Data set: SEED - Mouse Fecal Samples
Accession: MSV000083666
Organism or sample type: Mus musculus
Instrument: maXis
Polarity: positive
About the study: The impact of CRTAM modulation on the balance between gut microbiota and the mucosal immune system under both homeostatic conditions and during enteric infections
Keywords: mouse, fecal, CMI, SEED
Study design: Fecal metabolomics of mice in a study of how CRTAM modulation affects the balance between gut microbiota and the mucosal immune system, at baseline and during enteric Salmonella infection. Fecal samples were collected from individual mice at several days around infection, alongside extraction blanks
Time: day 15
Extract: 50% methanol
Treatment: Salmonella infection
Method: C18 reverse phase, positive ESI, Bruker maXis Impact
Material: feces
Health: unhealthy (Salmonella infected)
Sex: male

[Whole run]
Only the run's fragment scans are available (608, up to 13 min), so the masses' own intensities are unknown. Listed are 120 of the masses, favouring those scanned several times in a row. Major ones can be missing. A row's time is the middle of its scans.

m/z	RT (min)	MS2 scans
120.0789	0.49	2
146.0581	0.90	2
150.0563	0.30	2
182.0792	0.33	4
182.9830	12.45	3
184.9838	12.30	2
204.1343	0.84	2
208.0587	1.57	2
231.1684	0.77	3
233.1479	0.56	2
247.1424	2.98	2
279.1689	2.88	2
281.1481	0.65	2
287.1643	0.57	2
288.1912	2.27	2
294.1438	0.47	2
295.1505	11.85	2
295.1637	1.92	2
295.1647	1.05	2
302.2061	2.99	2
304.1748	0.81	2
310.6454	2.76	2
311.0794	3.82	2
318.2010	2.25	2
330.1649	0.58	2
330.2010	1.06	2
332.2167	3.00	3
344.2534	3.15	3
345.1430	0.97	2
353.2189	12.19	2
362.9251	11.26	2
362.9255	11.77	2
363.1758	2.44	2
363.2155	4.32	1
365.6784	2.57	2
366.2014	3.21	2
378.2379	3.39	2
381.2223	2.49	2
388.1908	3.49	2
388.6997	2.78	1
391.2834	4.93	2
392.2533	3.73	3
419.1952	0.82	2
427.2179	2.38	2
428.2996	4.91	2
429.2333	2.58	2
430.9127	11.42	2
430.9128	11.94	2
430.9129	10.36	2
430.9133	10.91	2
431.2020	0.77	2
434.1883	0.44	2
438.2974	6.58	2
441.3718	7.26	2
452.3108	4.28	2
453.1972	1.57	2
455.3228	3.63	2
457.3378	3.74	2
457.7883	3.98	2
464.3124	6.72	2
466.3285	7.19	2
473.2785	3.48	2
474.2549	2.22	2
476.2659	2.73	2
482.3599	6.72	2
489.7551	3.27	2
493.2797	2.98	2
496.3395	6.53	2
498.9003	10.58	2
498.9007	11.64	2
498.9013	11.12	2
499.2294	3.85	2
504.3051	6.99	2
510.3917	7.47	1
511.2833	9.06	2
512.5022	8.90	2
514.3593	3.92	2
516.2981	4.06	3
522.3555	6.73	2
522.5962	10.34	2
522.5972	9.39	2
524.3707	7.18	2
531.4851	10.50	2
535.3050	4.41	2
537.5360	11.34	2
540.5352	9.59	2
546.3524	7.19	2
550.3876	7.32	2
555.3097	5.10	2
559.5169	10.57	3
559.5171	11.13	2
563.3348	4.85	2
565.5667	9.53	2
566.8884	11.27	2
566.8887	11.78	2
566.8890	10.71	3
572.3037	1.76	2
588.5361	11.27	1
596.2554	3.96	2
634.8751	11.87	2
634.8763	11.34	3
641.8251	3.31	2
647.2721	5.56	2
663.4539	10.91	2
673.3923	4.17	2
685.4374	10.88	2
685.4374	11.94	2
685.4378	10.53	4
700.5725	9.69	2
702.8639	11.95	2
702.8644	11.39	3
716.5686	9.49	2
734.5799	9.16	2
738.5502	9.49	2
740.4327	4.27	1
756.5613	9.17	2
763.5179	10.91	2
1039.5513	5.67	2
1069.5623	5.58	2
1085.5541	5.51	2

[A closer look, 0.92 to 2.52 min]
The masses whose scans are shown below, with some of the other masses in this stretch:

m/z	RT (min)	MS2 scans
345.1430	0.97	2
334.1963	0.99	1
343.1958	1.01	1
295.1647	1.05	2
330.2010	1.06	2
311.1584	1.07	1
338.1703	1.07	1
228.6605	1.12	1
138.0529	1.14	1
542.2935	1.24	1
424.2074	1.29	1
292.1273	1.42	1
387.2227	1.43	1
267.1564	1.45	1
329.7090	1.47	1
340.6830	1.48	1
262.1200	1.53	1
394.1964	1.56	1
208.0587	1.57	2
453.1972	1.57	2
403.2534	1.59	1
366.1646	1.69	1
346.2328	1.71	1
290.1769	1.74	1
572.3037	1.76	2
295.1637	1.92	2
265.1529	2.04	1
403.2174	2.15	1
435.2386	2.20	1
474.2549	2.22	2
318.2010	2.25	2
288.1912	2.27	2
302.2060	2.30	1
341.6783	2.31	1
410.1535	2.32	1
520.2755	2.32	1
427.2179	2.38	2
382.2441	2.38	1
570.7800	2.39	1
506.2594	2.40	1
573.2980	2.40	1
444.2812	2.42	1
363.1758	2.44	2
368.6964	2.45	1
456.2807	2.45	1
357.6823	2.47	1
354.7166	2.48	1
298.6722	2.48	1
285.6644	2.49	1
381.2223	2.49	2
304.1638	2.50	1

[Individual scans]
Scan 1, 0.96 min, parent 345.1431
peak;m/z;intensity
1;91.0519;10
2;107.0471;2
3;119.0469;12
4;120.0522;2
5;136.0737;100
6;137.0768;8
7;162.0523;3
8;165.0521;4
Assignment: [M+H]+, C18H20N2O5, NC(Cc1ccc(O)cc1)C(=O)NC(Cc1ccc(O)cc1)C(=O)O, Tyr-Tyr [level 2].
Peaks:
m/z 91.0519 C7H7+ benzyl/tropylium
m/z 107.0471 C7H7O+ hydroxybenzyl
m/z 119.0469 C8H7O+
m/z 136.0737 C8H10NO+ tyrosine immonium
m/z 162.0523 C9H8NO2+
m/z 165.0521 C9H9O3+ (piece *C(Cc1ccc(O)cc1)C(=O)O)

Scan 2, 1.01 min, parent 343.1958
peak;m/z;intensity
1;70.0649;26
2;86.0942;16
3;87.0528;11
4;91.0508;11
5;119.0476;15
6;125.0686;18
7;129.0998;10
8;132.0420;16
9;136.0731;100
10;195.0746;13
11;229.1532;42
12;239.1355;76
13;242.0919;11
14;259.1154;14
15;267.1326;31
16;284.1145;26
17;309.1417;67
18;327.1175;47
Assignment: Tentative composition C15H27N4O5+. This spectrum alone may not be enough to confirm it.
Peaks:
m/z 70.0649 C4H8N+
m/z 86.0942 C5H12N+
m/z 87.0528 C3H7N2O+
m/z 91.0508 C2H7N2O2+
m/z 119.0476 C8H7O+
m/z 125.0686 C6H9N2O+
m/z 129.0998 C6H13N2O+
m/z 195.0746 C9H11N2O3+
m/z 229.1532 C11H21N2O3+
m/z 239.1355 C12H19N2O3+
m/z 259.1154 C13H15N4O2+
m/z 267.1326 C13H19N2O4+

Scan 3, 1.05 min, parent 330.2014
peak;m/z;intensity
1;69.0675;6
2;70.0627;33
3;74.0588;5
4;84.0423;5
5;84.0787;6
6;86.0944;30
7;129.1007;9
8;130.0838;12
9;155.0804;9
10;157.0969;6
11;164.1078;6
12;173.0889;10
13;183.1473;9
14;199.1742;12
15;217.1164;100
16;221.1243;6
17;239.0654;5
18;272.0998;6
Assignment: Ion C15H28N3O5+, likely [M+H]+ of C15H27N3O5; structure open.
Possible structures for C15H27N3O5 [M+H]+ (probability):
Ile-Pro-Thr, CCC(C)C(N)C(=O)N1CCCC1C(=O)NC(C(=O)O)C(C)O: 0.23
not listed: 0.77
Peaks:
m/z 74.0588 C3H8NO+
m/z 84.0423 C4H6NO+
m/z 84.0787 C5H10N+
m/z 86.0944 C5H12N+
m/z 129.1007 C6H13N2O+
m/z 130.0838 C6H12NO2+
m/z 155.0804 C7H11N2O2+
m/z 157.0969 C7H13N2O2+
m/z 173.0889 C7H13N2O3+
m/z 183.1473 C10H19N2O+
m/z 217.1164 C9H17N2O4+

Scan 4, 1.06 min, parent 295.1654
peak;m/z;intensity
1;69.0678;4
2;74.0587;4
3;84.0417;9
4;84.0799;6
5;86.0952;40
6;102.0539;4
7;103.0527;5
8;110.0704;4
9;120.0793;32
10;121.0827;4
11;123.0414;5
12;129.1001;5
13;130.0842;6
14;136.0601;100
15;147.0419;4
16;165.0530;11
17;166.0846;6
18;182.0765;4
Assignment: Tentatively H-Leu-Tyr-OH, CC(C)CC(N)C(=O)NC(Cc1ccc(O)cc1)C(=O)O or a related isomer (C15H22N2O4, [M+H]+).
Possible structures for C15H22N2O4 [M+H]+ (probability):
H-Leu-Tyr-OH, CC(C)CC(N)C(=O)NC(Cc1ccc(O)cc1)C(=O)O: 0.10
Ile-Tyr, CCC(C)C(N)C(=O)NC(Cc1ccc(O)cc1)C(=O)O: 0.04
not listed: 0.86
Peaks:
m/z 69.0678 C5H9+
m/z 74.0587 C3H8NO+
m/z 84.0799 C5H10N+
m/z 86.0952 C5H12N+
m/z 102.0539 C4H8NO2+
m/z 103.0527 C8H7+
m/z 123.0414 C7H7O2+
m/z 129.1001 C6H13N2O+
m/z 130.0842 C6H12NO2+
m/z 136.0601 C4H10NO4+
m/z 147.0419 C9H7O2+
m/z 165.0530 C9H9O3+
m/z 166.0846 C9H12NO2+

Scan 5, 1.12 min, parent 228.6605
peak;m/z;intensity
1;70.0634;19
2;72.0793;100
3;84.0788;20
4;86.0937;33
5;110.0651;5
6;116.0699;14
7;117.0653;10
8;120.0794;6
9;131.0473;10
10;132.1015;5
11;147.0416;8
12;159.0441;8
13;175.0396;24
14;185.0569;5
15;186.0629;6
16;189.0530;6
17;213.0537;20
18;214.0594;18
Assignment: No formula scored well. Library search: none.

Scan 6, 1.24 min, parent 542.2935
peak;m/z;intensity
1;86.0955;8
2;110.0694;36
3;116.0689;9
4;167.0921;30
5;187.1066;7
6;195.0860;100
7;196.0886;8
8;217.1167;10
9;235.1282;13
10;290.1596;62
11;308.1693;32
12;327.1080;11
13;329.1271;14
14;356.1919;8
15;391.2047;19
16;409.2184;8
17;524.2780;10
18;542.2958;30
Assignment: Precursor loses H2O to 524.2780. By mass alone: 116.0689 C5H10NO2+, 86.0955 C5H12N+. No formula scored well. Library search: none.

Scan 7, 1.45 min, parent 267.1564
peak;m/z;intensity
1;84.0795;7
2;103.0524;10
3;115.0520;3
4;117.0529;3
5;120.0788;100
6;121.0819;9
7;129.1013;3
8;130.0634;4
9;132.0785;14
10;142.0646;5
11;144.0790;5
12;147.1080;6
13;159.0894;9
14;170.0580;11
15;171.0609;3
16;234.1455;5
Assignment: By mass alone: 142.0646 C10H8N+, 84.0795 C5H10N+. No formula scored well. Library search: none.

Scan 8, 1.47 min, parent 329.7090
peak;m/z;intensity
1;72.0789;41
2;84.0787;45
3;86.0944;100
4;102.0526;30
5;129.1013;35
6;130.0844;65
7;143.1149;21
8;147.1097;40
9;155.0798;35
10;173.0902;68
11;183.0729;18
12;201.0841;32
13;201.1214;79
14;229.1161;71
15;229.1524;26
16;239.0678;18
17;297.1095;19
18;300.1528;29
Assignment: By mass alone: 102.0526 C4H8NO2+, 86.0944 C5H12N+, 84.0787 C5H10N+, 72.0789 C4H10N+. Commonly read as 86.0944 (leucine or isoleucine immonium), 84.0787 (lysine or pipecolate immonium), though other structures fit. No formula scored well. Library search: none.

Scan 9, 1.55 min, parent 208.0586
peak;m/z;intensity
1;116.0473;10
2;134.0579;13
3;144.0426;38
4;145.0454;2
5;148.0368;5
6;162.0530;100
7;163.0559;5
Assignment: Ion C10H10NO4+, likely [M+H]+ of C10H9NO4; structure open. Class: Indoles and derivatives.
Possible structures for C10H9NO4 [M+H]+ (probability):
2-(7-hydroxy-2-oxo-1,3-dihydroindol-3-yl)acetic acid, O=C(O)CC1C(=O)Nc2c(O)cccc21: 0.14
2-(6-hydroxy-2-oxo-1,3-dihydroindol-3-yl)acetic acid, O=C(O)CC1C(=O)Nc2cc(O)ccc21: 0.05
2-(5-hydroxy-2-oxo-1,3-dihydroindol-3-yl)acetic acid, O=C(O)CC1C(=O)Nc2ccc(O)cc21 (in silico): 0.03
not listed: 0.78
Peaks:
m/z 116.0473 C8H6N+
m/z 134.0579 C8H8NO+
m/z 144.0426 C9H6NO+
m/z 148.0368 C8H6NO2+
m/z 162.0530 C9H8NO2+

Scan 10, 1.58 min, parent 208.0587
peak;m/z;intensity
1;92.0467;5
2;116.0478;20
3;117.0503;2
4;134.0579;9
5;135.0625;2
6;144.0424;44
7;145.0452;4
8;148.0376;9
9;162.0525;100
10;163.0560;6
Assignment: Ion C10H10NO4+, likely [M+H]+ of C10H9NO4; structure open. Class: Indoles and derivatives.
Possible structures for C10H9NO4 [M+H]+ (probability):
2-(7-hydroxy-2-oxo-1,3-dihydroindol-3-yl)acetic acid, O=C(O)CC1C(=O)Nc2c(O)cccc21: 0.14
2-(6-hydroxy-2-oxo-1,3-dihydroindol-3-yl)acetic acid, O=C(O)CC1C(=O)Nc2cc(O)ccc21: 0.05
2-(5-hydroxy-2-oxo-1,3-dihydroindol-3-yl)acetic acid, O=C(O)CC1C(=O)Nc2ccc(O)cc21 (in silico): 0.03
not listed: 0.78
Peaks:
m/z 116.0478 C8H6N+
m/z 134.0579 C8H8NO+
m/z 144.0424 C9H6NO+
m/z 148.0376 C8H6NO2+
m/z 162.0525 C9H8NO2+

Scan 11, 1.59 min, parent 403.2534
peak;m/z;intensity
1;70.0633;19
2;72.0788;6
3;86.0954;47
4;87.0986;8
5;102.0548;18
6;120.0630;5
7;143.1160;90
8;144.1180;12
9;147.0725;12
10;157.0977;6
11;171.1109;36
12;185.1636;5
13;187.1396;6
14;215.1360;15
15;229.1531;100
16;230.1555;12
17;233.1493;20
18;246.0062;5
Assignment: By mass alone: 102.0548 C4H8NO2+, 86.0954 C5H12N+, 72.0788 C4H10N+, 70.0633 C4H8N+. Commonly read as 86.0954 (leucine or isoleucine immonium), 70.0633 (proline immonium), though other structures fit. No formula scored well. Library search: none.

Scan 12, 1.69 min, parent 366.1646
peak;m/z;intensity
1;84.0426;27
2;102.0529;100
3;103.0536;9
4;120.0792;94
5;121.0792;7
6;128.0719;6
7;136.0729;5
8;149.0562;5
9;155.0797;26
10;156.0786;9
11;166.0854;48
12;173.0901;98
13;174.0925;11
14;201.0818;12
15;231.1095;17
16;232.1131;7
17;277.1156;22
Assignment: Tentatively Glu-Ala-Phe, CC(NC(=O)C(N)CCC(=O)O)C(=O)NC(Cc1ccccc1)C(=O)O or a related isomer (C17H23N3O6, [M+H]+).
Possible structures for C17H23N3O6 [M+H]+ (probability):
Glu-Ala-Phe, CC(NC(=O)C(N)CCC(=O)O)C(=O)NC(Cc1ccccc1)C(=O)O: 0.19
Ala-Glu-Phe, CC(N)C(=O)NC(CCC(=O)O)C(=O)NC(Cc1ccccc1)C(=O)O: 0.09
not listed: 0.72
Peaks:
m/z 84.0426 C4H6NO+
m/z 102.0529 C4H8NO2+
m/z 136.0729 C8H10NO+
m/z 155.0797 C7H11N2O2+
m/z 156.0786 C11H10N+
m/z 166.0854 C9H12NO2+
m/z 173.0901 C7H13N2O3+
m/z 231.1095 C13H15N2O2+
m/z 277.1156 C14H17N2O4+

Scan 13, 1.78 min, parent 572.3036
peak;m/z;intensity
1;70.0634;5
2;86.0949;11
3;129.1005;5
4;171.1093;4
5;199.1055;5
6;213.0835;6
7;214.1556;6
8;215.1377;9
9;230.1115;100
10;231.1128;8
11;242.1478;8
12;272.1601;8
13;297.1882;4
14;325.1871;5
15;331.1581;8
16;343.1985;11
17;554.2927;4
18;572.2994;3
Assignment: By mass alone: 86.0949 C5H12N+, 70.0634 C4H8N+. No formula scored well. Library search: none.

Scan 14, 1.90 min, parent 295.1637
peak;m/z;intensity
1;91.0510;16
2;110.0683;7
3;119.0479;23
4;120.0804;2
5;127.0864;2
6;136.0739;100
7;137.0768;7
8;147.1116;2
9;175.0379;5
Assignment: [M+H]+ of C15H22N2O4: H-Tyr-Leu-OH, CC(C)CC(NC(=O)C(N)Cc1ccc(O)cc1)C(=O)O, or an isomer much like it.
Possible structures for C15H22N2O4 [M+H]+ (probability):
H-Tyr-Leu-OH, CC(C)CC(NC(=O)C(N)Cc1ccc(O)cc1)C(=O)O: 0.40
H-Tyr-Ile-OH, CCC(C)C(NC(=O)C(N)Cc1ccc(O)cc1)C(=O)O: 0.09
not listed: 0.51
Peaks:
m/z 119.0479 C8H7O+
m/z 136.0739 C8H10NO+

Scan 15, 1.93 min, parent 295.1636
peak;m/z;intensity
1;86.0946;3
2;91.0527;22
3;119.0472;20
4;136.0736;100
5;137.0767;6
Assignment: [M+H]+ of C15H22N2O4: H-Tyr-Leu-OH, CC(C)CC(NC(=O)C(N)Cc1ccc(O)cc1)C(=O)O, or an isomer much like it. Class: Carboxylic acids and derivatives.
Possible structures for C15H22N2O4 [M+H]+ (probability):
H-Tyr-Leu-OH, CC(C)CC(NC(=O)C(N)Cc1ccc(O)cc1)C(=O)O: 0.41
H-Tyr-Ile-OH, CCC(C)C(NC(=O)C(N)Cc1ccc(O)cc1)C(=O)O: 0.09
not listed: 0.50
Peaks:
m/z 91.0527 C7H7+
m/z 119.0472 C8H7O+
m/z 136.0736 C8H10NO+

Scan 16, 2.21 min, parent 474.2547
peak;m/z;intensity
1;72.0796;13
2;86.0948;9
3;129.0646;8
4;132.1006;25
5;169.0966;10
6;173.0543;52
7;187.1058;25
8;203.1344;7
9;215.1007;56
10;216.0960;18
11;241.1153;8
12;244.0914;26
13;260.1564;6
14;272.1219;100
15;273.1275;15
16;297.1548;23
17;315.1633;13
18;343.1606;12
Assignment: By mass alone: 86.0948 C5H12N+, 72.0796 C4H10N+. No formula scored well. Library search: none.

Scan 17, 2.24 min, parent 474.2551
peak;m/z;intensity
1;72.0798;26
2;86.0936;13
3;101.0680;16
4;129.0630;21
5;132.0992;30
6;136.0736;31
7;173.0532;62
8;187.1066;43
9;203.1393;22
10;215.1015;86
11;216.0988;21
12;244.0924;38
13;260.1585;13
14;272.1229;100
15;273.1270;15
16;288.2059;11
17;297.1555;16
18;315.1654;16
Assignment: By mass alone: 72.0798 C4H10N+. No formula scored well. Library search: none.

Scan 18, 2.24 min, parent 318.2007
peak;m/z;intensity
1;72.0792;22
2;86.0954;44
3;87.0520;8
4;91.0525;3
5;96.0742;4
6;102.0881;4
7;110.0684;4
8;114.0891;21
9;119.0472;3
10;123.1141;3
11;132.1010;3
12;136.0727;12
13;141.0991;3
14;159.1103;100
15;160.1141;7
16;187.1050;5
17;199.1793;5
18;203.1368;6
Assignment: Ion C14H28N3O5+, likely [M+H]+ of C14H27N3O5; structure open.
Possible structures for C14H27N3O5 [M+H]+ (probability):
Ser-Val-Leu, CC(C)CC(NC(=O)C(NC(=O)C(N)CO)C(C)C)C(=O)O: 0.14
Ser-Val-Ile, CCC(C)C(NC(=O)C(NC(=O)C(N)CO)C(C)C)C(=O)O: 0.07
not listed: 0.79
Peaks:
m/z 72.0792 C4H10N+
m/z 86.0954 C5H12N+
m/z 114.0891 C6H12NO+
m/z 159.1103 C7H15N2O2+
m/z 187.1050 C8H15N2O3+
m/z 199.1793 C11H23N2O+
m/z 203.1368 C9H19N2O3+

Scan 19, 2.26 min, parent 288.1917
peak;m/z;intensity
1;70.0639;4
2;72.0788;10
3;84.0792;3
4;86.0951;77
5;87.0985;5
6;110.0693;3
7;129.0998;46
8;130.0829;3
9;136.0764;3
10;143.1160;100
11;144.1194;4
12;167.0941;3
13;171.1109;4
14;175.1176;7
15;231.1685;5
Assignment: Ion C13H26N3O4+, likely [M+H]+ of C13H25N3O4; structure open.
Possible structures for C13H25N3O4 [M+H]+ (probability):
Gly-Ile-Val, CCC(C)C(NC(=O)CN)C(=O)NC(C(=O)O)C(C)C: 0.09
Gly-Leu-Val, CC(C)CC(NC(=O)CN)C(=O)NC(C(=O)O)C(C)C: 0.05
Leu-Gly-Val, CC(C)CC(N)C(=O)NCC(=O)NC(C(=O)O)C(C)C: 0.04
not listed: 0.82
Peaks:
m/z 72.0788 C4H10N+
m/z 86.0951 C5H12N+
m/z 129.0998 C6H13N2O+
m/z 143.1160 C7H15N2O+
m/z 231.1685 C11H23N2O3+

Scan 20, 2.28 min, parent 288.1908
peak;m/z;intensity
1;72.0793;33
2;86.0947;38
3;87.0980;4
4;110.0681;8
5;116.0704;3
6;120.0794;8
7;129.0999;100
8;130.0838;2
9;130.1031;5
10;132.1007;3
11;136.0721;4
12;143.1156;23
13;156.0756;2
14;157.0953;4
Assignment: Ion C13H26N3O4+, likely [M+H]+ of C13H25N3O4; structure open. Class: Carboxylic acids and derivatives.
Possible structures for C13H25N3O4 [M+H]+ (probability):
Gly-Val-Leu, CC(C)CC(NC(=O)C(NC(=O)CN)C(C)C)C(=O)O: 0.32
Gly-Val-Ile, CCC(C)C(NC(=O)C(NC(=O)CN)C(C)C)C(=O)O: 0.07
not listed: 0.61
Peaks:
m/z 72.0793 C4H10N+
m/z 86.0947 C5H12N+
m/z 129.0999 C6H13N2O+
m/z 143.1156 C7H15N2O+
m/z 157.0953 C7H13N2O2+

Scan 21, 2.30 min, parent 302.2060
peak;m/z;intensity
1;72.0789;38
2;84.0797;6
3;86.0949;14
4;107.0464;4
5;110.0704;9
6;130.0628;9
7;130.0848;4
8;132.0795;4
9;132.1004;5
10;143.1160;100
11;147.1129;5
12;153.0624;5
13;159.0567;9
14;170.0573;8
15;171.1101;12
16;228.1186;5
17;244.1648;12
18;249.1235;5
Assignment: Ion C14H28N3O4+, likely [M+H]+ of C14H27N3O4; structure open.
Possible structures for C14H27N3O4 [M+H]+ (probability):
Ala-Val-Ile, CCC(C)C(NC(=O)C(NC(=O)C(C)N)C(C)C)C(=O)O: 0.17
Ala-Val-Leu, CC(C)CC(NC(=O)C(NC(=O)C(C)N)C(C)C)C(=O)O: 0.12
not listed: 0.71
Peaks:
m/z 72.0789 C4H10N+
m/z 84.0797 C5H10N+
m/z 86.0949 C5H12N+
m/z 110.0704 C5H8N3+
m/z 130.0628 C9H8N+
m/z 130.0848 C6H12NO2+
m/z 132.0795 C9H10N+
m/z 132.1004 C6H14NO2+
m/z 143.1160 C7H15N2O+
m/z 147.1129 C6H15N2O2+
m/z 171.1101 C8H15N2O2+
m/z 228.1186 C11H18NO4+

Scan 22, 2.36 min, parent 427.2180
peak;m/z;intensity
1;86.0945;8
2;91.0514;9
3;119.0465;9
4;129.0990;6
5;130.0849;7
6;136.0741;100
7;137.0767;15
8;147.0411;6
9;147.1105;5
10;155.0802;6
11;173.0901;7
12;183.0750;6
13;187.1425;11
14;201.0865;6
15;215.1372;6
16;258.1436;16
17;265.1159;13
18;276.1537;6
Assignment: Tentative composition C19H31N4O7+.
Possible structures for C19H27N3O7 [M+NH4]+ (probability):
Tyr-Glu-Val, CC(C)C(NC(=O)C(CCC(=O)O)NC(=O)C(N)Cc1ccc(O)cc1)C(=O)O: 0.30
not listed: 0.70
Peaks:
m/z 86.0945 C5H12N+
m/z 130.0849 C6H12NO2+
m/z 136.0741 C8H10NO+
m/z 147.1105 C6H15N2O2+
m/z 155.0802 C7H11N2O2+
m/z 173.0901 C7H13N2O3+
m/z 183.0750 C8H11N2O3+
m/z 187.1425 C9H19N2O2+
m/z 201.0865 C8H13N2O4+
m/z 215.1372 C10H19N2O3+
m/z 258.1436 C11H20N3O4+
m/z 265.1159 C13H17N2O4+
m/z 276.1537 C11H22N3O5+

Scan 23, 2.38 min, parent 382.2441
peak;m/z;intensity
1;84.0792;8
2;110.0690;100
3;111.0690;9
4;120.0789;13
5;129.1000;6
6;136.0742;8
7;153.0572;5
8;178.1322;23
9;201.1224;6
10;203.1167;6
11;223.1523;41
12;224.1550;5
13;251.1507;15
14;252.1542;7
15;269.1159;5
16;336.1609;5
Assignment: Ion C18H32N5O4+, likely [M+H]+ of C18H31N5O4; structure open.
Possible structures for C18H31N5O4 [M+H]+ (probability):
CC(C)CC(NC(=O)C(CC(C)C)NC(=O)C(N)Cc1cnc[nH]1)C(=O)O: 0.16
CCC(C)C(NC(=O)C(CC(C)C)NC(=O)C(N)Cc1cnc[nH]1)C(=O)O: 0.08
CCC(C)C(NC(=O)C(NC(=O)C(N)Cc1cnc[nH]1)C(C)CC)C(=O)O: 0.08
CCC(C)C(NC(=O)C(N)Cc1cnc[nH]1)C(=O)NC(CC(C)C)C(=O)O: 0.06
not listed: 0.62
Peaks:
m/z 84.0792 C5H10N+
m/z 110.0690 C5H8N3+
m/z 129.1000 C6H13N2O+
m/z 136.0742 C8H10NO+
m/z 178.1322 C10H16N3+
m/z 201.1224 C9H17N2O3+
m/z 203.1167 C12H15N2O+
m/z 223.1523 C11H19N4O+
m/z 251.1507 C17H19N2+

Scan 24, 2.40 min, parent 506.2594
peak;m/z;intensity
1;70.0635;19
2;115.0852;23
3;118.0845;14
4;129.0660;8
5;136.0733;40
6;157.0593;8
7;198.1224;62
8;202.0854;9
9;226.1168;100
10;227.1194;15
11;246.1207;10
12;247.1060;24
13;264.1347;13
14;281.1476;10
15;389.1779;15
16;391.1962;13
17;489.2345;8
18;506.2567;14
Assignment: Ion C24H36N5O7+, likely [M+H]+ of C24H35N5O7; structure open.
Possible structures for C24H35N5O7 [M+H]+ (probability):
CC(C)C(NC(=O)C(Cc1ccc(O)cc1)NC(=O)C(CCC(N)=O)NC(=O)C1CCCN1)C(=O)O (in silico): 0.06
CCCC(NC(=O)C(Cc1ccc(O)cc1)NC(=O)C(CCC(N)=O)NC(=O)C1CCCN1)C(=O)O (in silico): 0.05
not listed: 0.89
Peaks:
m/z 70.0635 C4H8N+
m/z 115.0852 C5H11N2O+
m/z 118.0845 C5H12NO2+
m/z 129.0660 C5H9N2O2+
m/z 136.0733 C8H10NO+
m/z 157.0593 C6H9N2O3+
m/z 198.1224 C9H16N3O2+
m/z 202.0854 C12H12NO2+
m/z 226.1168 C10H16N3O3+
m/z 246.1207 C13H16N3O2+
m/z 247.1060 C13H15N2O3+
m/z 264.1347 C18H18NO+
m/z 281.1476 C14H21N2O4+
m/z 389.1779 C19H25N4O5+
m/z 391.1962 C19H27N4O5+
m/z 489.2345 C24H33N4O7+
m/z 506.2567 C24H36N5O7+ precursor

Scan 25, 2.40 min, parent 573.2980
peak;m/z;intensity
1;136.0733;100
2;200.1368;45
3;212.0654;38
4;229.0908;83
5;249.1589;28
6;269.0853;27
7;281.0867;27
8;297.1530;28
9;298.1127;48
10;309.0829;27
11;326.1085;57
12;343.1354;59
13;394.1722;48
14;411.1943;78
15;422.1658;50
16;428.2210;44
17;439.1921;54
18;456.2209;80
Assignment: No formula scored well. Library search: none.

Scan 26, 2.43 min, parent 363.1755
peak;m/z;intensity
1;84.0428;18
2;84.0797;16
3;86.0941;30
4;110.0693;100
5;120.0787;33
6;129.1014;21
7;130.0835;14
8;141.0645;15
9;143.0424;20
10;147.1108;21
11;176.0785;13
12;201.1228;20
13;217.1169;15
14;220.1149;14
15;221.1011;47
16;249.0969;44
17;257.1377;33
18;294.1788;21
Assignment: [M+H]+ of C16H22N6O4; probably Thyrotropin releasing hormone, NC(=O)C1CCCN1C(=O)C(Cc1cnc[nH]1)NC(=O)C1CCC(=O)N1 or a near isomer.
Peaks:
m/z 84.0428 C4H6NO+
m/z 84.0797 C5H10N+
m/z 86.0941 C5H12N+
m/z 110.0693 C5H8N3+
m/z 129.1014 C6H13N2O+
m/z 141.0645 C6H9N2O2+
m/z 147.1108 C6H15N2O2+
m/z 201.1228 C9H17N2O3+
m/z 221.1011 C10H13N4O2+
m/z 249.0969 C11H13N4O3+
m/z 257.1377 C14H17N4O+

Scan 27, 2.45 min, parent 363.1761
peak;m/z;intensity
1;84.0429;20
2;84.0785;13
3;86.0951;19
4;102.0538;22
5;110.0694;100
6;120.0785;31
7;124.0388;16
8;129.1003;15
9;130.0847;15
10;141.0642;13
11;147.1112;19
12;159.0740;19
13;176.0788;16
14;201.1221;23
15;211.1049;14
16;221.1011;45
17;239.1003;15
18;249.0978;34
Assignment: [M+H]+ of C16H22N6O4; probably Thyrotropin releasing hormone, NC(=O)C1CCCN1C(=O)C(Cc1cnc[nH]1)NC(=O)C1CCC(=O)N1 or a near isomer.
Peaks:
m/z 84.0429 C4H6NO+
m/z 84.0785 C5H10N+
m/z 86.0951 C5H12N+
m/z 102.0538 C4H8NO2+
m/z 110.0694 C5H8N3+
m/z 124.0388 C6H6NO2+
m/z 129.1003 C6H13N2O+
m/z 130.0847 C6H12NO2+
m/z 141.0642 C6H9N2O2+
m/z 147.1112 C6H15N2O2+
m/z 159.0740 C6H11N2O3+
m/z 201.1221 C9H17N2O3+
m/z 211.1049 C10H15N2O3+
m/z 221.1011 C10H13N4O2+
m/z 239.1003 C11H15N2O4+

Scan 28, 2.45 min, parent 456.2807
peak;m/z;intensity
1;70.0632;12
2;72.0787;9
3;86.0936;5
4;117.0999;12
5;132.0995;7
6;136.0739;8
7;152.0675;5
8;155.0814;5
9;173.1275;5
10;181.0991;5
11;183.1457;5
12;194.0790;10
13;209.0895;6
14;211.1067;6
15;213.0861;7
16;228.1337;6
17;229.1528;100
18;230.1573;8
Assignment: Ion formula C21H38N5O6+; adduct and structure open. This scan alone may not settle the call.
Peaks:
m/z 70.0632 C4H8N+
m/z 72.0787 C4H10N+
m/z 136.0739 C8H10NO+
m/z 155.0814 C7H11N2O2+
m/z 173.1275 C8H17N2O2+
m/z 181.0991 C14H13+
m/z 194.0790 C10H12NO3+
m/z 209.0895 C10H13N2O3+
m/z 211.1067 C10H15N2O3+
m/z 213.0861 C9H13N2O4+
m/z 229.1528 C11H21N2O3+

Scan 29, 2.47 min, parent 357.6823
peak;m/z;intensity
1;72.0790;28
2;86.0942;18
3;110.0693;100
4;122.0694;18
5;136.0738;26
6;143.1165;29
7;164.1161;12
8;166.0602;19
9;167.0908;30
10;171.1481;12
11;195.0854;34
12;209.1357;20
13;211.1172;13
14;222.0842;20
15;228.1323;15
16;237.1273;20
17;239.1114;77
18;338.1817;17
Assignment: By mass alone: 86.0942 C5H12N+, 72.0790 C4H10N+. Commonly read as 86.0942 (leucine or isoleucine immonium), though other structures fit. No formula scored well. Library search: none.

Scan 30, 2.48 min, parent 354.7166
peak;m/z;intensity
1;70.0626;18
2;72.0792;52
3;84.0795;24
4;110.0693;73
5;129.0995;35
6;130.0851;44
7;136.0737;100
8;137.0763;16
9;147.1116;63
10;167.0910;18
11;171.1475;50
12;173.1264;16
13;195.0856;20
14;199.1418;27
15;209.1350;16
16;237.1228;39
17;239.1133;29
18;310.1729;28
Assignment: By mass alone: 84.0795 C5H10N+, 72.0792 C4H10N+. Commonly read as 84.0795 (lysine or pipecolate immonium), though other structures fit. No formula scored well. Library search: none.

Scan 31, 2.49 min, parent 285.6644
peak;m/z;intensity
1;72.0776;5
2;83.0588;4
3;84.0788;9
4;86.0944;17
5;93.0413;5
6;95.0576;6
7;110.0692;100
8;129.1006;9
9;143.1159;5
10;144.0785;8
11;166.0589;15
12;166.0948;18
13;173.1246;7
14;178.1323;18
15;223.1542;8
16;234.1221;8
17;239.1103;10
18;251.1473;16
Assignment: By mass alone: 84.0788 C5H10N+. No formula scored well. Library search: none.

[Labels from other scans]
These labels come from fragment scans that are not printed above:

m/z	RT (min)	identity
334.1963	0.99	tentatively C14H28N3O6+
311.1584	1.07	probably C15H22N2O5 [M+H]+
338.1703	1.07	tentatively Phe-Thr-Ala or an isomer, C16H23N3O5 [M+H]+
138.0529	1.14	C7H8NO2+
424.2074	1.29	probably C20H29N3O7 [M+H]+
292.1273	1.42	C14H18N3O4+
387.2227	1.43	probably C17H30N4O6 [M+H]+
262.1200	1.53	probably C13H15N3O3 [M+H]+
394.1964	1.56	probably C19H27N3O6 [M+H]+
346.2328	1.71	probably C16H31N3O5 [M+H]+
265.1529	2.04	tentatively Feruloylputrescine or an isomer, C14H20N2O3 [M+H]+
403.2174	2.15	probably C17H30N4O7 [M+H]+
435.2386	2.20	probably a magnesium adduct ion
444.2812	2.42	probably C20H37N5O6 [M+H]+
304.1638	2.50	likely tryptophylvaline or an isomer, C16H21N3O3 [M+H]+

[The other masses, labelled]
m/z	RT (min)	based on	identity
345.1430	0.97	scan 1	putatively Tyr-Tyr, C18H20N2O5 [M+H]+
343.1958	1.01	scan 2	tentatively C15H27N4O5+
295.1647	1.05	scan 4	tentatively H-Leu-Tyr-OH or an isomer, C15H22N2O4 [M+H]+
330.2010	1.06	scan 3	probably C15H27N3O5 [M+H]+
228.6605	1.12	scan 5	unlabelled
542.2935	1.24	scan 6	unlabelled
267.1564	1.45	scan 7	unlabelled
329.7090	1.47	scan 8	unlabelled
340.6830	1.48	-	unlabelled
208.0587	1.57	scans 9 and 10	probably C10H9NO4 [M+H]+
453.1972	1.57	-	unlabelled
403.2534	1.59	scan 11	unlabelled
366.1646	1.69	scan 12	tentatively Glu-Ala-Phe or an isomer, C17H23N3O6 [M+H]+
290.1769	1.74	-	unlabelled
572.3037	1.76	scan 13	unlabelled
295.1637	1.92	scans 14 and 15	H-Tyr-Leu-OH or an isomer, C15H22N2O4 [M+H]+
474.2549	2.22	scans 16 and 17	unlabelled
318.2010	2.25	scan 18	probably C14H27N3O5 [M+H]+
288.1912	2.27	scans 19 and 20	probably C13H25N3O4 [M+H]+
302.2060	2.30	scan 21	probably C14H27N3O4 [M+H]+
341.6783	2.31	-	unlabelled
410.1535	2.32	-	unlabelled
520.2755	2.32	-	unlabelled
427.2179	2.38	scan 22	tentatively C19H31N4O7+
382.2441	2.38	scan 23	probably C18H31N5O4 [M+H]+
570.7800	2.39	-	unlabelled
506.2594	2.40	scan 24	probably C24H35N5O7 [M+H]+
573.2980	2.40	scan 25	unlabelled
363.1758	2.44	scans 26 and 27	likely Thyrotropin releasing hormone or an isomer, C16H22N6O4 [M+H]+
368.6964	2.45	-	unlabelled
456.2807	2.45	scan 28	probably C21H38N5O6+
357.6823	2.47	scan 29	unlabelled
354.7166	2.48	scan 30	unlabelled
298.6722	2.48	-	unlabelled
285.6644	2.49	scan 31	unlabelled
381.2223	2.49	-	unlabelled